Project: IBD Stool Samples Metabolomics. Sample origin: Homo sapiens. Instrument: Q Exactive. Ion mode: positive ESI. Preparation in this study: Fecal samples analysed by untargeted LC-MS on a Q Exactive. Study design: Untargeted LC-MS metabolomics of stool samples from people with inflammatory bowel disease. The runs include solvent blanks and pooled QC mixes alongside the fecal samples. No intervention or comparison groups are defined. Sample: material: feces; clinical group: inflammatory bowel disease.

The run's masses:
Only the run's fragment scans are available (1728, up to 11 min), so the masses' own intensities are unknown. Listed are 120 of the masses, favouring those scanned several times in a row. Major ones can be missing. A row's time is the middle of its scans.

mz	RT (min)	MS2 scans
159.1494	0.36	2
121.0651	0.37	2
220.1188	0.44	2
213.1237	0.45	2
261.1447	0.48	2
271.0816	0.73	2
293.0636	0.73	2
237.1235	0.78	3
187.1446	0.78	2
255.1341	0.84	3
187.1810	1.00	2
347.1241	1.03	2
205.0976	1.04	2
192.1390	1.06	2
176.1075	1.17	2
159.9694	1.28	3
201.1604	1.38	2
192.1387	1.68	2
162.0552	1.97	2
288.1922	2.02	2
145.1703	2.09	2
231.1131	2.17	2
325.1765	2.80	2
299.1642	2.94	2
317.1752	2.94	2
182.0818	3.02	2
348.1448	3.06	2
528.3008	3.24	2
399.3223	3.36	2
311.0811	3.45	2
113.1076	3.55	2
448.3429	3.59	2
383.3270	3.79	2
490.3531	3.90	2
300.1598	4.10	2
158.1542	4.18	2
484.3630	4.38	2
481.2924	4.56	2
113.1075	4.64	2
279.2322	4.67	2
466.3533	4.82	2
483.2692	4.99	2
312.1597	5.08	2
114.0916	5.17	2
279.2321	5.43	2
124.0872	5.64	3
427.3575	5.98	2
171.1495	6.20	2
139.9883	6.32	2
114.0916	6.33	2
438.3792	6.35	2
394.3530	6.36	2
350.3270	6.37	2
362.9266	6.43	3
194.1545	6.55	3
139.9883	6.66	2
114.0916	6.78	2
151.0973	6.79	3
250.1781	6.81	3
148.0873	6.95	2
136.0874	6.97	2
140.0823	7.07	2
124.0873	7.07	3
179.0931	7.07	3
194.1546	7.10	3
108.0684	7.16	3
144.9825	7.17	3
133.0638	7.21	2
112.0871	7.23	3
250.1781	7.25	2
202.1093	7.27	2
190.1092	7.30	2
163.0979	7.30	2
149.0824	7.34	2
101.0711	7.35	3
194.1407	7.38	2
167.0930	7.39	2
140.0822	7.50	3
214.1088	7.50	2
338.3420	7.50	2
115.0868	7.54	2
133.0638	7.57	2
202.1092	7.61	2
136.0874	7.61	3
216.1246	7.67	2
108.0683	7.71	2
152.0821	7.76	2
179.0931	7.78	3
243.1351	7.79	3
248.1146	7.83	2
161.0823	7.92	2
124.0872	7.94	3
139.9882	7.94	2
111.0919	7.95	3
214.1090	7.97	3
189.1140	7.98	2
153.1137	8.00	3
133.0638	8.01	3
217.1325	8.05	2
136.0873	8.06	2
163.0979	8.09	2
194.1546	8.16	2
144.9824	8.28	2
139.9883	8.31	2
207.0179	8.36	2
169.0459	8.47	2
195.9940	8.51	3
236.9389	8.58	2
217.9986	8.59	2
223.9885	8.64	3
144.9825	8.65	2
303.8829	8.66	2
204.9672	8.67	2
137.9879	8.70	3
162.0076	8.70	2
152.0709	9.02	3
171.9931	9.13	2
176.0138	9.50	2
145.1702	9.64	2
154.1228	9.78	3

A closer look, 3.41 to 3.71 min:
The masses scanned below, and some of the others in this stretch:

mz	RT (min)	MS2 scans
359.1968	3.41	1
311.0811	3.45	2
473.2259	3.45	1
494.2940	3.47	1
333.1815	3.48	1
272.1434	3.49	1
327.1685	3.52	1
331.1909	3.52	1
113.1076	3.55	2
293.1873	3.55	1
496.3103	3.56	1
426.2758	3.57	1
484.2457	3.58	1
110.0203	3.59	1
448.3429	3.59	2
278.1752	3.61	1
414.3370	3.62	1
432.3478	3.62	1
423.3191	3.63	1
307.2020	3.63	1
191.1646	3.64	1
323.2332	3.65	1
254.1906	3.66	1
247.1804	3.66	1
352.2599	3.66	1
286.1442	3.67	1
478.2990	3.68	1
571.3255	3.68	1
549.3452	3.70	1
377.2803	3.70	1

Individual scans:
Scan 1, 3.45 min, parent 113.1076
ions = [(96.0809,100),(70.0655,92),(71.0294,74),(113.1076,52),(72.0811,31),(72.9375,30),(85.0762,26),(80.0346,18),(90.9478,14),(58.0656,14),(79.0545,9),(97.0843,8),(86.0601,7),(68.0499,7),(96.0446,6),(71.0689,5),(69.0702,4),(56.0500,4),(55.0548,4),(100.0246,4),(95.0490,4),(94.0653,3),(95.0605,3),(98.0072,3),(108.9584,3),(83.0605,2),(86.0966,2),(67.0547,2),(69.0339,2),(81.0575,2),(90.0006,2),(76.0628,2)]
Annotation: Composition C6H13N2+; not identified further. Confidence 1.00.

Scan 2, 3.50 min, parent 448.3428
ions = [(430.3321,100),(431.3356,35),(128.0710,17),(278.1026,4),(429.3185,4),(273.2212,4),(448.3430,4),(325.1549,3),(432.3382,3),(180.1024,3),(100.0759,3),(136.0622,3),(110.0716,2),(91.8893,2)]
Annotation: Composition C27H46NO4+; not identified further. Confidence 1.00. Class: Steroids and steroid derivatives.

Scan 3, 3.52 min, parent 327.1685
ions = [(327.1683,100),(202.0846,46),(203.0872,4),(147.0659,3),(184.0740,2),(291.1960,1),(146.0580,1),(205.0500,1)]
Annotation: Ion formula probably C17H24N2NaO3+. Confidence 0.69.

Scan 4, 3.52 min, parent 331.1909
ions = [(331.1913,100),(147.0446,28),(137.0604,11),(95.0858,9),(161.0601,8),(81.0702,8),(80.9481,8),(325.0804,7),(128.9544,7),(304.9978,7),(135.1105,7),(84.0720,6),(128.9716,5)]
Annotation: Composition C20H27O4+; not identified further. Confidence 0.95.

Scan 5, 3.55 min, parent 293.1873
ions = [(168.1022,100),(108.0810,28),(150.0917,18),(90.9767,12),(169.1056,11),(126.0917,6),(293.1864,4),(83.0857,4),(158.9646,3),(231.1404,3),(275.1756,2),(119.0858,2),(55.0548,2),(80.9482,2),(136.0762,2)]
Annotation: Composition C16H25N2O3+; not identified further. Confidence 0.98.

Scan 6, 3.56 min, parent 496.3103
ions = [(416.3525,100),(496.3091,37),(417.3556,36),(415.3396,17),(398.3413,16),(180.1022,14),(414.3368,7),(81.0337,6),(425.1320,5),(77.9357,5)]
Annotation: Ion C27H46NO5S+, likely [M+H]+ of C27H45NO5S; structure open. Confidence 0.82. Class: Steroids and steroid derivatives. A better scan would help confirm this.
Possible structures for C27H45NO5S [M+H]+ (probability): 0.15 CC1CCC2(NC1)OC1CC3C4CCC5CC(OS(=O)(=O)O)CCC5(C)C4CCC3(C)C1C2C (in silico); 0.85 something else

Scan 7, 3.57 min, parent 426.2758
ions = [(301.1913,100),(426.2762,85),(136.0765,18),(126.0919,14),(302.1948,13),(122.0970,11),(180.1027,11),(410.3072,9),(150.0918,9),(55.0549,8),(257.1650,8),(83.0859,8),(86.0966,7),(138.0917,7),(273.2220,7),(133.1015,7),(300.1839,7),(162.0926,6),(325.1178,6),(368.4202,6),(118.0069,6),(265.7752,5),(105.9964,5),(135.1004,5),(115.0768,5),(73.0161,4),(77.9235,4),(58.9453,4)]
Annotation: Ion formula probably C25H36N3O3+. Confidence 0.69.

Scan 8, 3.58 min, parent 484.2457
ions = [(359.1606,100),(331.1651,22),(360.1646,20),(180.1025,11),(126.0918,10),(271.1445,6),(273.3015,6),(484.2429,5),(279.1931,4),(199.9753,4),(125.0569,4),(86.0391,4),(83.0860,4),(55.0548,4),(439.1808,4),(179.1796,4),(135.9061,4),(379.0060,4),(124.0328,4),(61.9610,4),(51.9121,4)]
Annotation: Composition C26H34N3O6+; not identified further. Confidence 0.98. Class: Tetrapyrroles and derivatives.

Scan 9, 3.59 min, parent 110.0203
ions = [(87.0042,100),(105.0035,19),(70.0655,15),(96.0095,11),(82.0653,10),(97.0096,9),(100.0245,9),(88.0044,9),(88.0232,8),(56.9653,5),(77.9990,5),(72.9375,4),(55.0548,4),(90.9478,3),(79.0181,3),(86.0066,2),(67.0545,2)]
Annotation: Reads as inorganic or metal-containing ion. Confidence 0.91.

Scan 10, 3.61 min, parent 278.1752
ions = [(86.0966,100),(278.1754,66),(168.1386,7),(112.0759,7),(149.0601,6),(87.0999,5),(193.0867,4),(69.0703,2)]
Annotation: Composition C16H24NO3+; not identified further. Confidence 1.00. Class: Piperidines.

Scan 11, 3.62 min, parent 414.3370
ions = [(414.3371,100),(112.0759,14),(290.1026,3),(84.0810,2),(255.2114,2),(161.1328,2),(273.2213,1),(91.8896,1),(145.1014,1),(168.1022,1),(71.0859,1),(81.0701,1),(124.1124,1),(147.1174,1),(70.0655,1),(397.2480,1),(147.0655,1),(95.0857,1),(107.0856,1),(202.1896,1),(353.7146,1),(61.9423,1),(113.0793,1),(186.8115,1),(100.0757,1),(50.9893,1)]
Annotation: Composition C27H44NO2+; not identified further. Confidence 1.00.
Possible structures for C27H43NO2 [M+H]+ (probability): 0.12 CC1=C2CC3C(CCC4CC(O)CCC43C)C2CCC12OC1CC(C)CNC1C2C; 0.06 CC1C=CC2(NC1)OC1CC3C4CCC5CC(O)CCC5(C)C4CCC3(C)C1C2C (in silico); 0.05 CC1CN=C(C(=O)C(C)C2CCC3C4CCC5CC(O)CCC5(C)C4CCC23C)C1; 0.05 CC1CNC2=C(C1)OC1CC3C4CCC5CC(O)CCC5(C)C4CCC3(C)C1C2C; 0.72 something else

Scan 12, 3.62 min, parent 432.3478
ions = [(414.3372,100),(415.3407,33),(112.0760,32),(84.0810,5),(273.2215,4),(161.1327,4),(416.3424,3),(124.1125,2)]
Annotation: [M+H]+ of C27H45NO3; a weak lead is CC1CNC2C(C)C3C(CC4C5CCC6CC(O)CCC6(C)C5CCC43C)OC2(O)C1 or something close to it. Confidence 0.51. Class: Steroids and steroid derivatives.
Possible structures for C27H45NO3 [M+H]+ (probability): 0.35 CC1CNC2C(C)C3C(CC4C5CCC6CC(O)CCC6(C)C5CCC43C)OC2(O)C1; 0.06 CC1CNC2(CC1O)OC1CC3C4CCC5CC(O)CCC5(C)C4CCC3(C)C1C2C; 0.03 Peimine, CC1CCC2N(C1)CC1C3CC4C(CC(O)C5CC(O)CCC54C)C3CCC1C2(C)O; 0.56 something else

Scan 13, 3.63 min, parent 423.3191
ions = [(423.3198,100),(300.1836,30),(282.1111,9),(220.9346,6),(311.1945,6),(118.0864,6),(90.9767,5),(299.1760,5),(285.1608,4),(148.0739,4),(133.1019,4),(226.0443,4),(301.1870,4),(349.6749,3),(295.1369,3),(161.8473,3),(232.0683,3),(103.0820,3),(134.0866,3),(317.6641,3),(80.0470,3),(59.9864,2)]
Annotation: Composition C22H44N2NaO4+; not identified further. This ion alone may not settle the call.

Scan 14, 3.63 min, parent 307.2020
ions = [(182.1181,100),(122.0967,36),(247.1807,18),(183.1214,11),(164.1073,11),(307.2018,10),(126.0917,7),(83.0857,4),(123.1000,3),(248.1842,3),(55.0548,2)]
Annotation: Ion formula probably C17H27N2O3+. Confidence 0.51.

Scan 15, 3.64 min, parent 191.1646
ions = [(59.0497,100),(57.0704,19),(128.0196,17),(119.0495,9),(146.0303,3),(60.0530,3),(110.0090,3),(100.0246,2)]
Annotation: Ion C10H23O3+, likely [M+H]+ of C10H22O3; structure open. Confidence 0.91. Class: Organooxygen compounds.
Possible structures for C10H22O3 [M+H]+ (probability): 0.27 1-(1-butoxypropan-2-yloxy)propan-2-ol, CCCCOCC(C)OCC(C)O; 0.05 2-(2-butoxypropoxy)propan-1-ol, CCCCOC(C)COC(C)CO; 0.03 3-(3-butoxypropoxy)propan-1-ol, CCCCOCCCOCCCO (in silico); 0.03 1-(2-butoxypropoxy)propan-2-ol, CCCCOC(C)COCC(C)O; 0.62 something else

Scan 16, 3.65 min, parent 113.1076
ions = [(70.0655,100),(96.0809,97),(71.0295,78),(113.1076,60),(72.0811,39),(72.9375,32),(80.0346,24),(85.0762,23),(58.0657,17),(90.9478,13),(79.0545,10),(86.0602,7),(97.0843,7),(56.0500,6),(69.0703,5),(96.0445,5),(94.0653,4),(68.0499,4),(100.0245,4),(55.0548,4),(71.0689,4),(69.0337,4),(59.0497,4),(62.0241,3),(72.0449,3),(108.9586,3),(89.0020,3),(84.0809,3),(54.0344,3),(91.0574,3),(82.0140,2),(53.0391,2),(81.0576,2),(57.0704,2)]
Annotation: Composition C6H13N2+; not identified further. Confidence 1.00.

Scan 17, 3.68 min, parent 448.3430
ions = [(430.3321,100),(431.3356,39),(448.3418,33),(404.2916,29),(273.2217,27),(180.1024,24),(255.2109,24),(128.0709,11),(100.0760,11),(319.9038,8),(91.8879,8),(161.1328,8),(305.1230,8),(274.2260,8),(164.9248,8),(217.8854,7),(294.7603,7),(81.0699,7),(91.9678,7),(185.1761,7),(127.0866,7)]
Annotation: Composition C27H46NO4+; not identified further. Confidence 1.00. Class: Steroids and steroid derivatives.

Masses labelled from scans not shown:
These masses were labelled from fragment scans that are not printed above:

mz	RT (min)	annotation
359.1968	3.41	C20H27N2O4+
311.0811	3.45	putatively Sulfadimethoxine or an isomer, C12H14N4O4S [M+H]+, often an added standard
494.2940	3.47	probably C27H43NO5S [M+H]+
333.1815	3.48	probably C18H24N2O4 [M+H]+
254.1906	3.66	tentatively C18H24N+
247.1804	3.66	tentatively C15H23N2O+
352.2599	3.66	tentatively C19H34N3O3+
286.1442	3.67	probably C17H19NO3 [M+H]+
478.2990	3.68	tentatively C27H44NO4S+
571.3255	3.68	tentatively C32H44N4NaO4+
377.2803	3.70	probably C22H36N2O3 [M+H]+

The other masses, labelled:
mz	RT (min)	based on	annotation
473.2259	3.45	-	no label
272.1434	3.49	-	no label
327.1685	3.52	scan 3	tentatively C17H24N2NaO3+
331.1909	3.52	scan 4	C20H27O4+
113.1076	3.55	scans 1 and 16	C6H13N2+
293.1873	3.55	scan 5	C16H25N2O3+
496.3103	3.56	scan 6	probably C27H45NO5S [M+H]+
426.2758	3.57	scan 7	tentatively C25H36N3O3+
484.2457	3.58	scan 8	C26H34N3O6+
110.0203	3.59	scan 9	probably an inorganic or metal-containing ion
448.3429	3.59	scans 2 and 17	C27H46NO4+
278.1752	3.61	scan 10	C16H24NO3+
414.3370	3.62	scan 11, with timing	probably [M+H-H2O]+ of the molecule that gives 432.3478 (C27H45NO3)
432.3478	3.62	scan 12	tentatively CC1CNC2C(C)C3C(CC4C5CCC6CC(O)CCC6(C)C5CCC43C)OC2(O)C1 or an isomer, C27H45NO3 [M+H]+
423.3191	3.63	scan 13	probably C22H44N2NaO4+
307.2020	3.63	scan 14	tentatively C17H27N2O3+
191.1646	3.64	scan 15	probably C10H22O3 [M+H]+
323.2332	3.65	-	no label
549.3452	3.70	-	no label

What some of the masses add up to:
- At 3.62 min, 2 masses probably come from one molecule, tentatively CC1CNC2C(C)C3C(CC4C5CCC6CC(O)CCC6(C)C5CCC43C)OC2(O)C1 or an isomer (C27H45NO3): 432.3478 [M+H]+ and 414.3370 [M+H-H2O]+.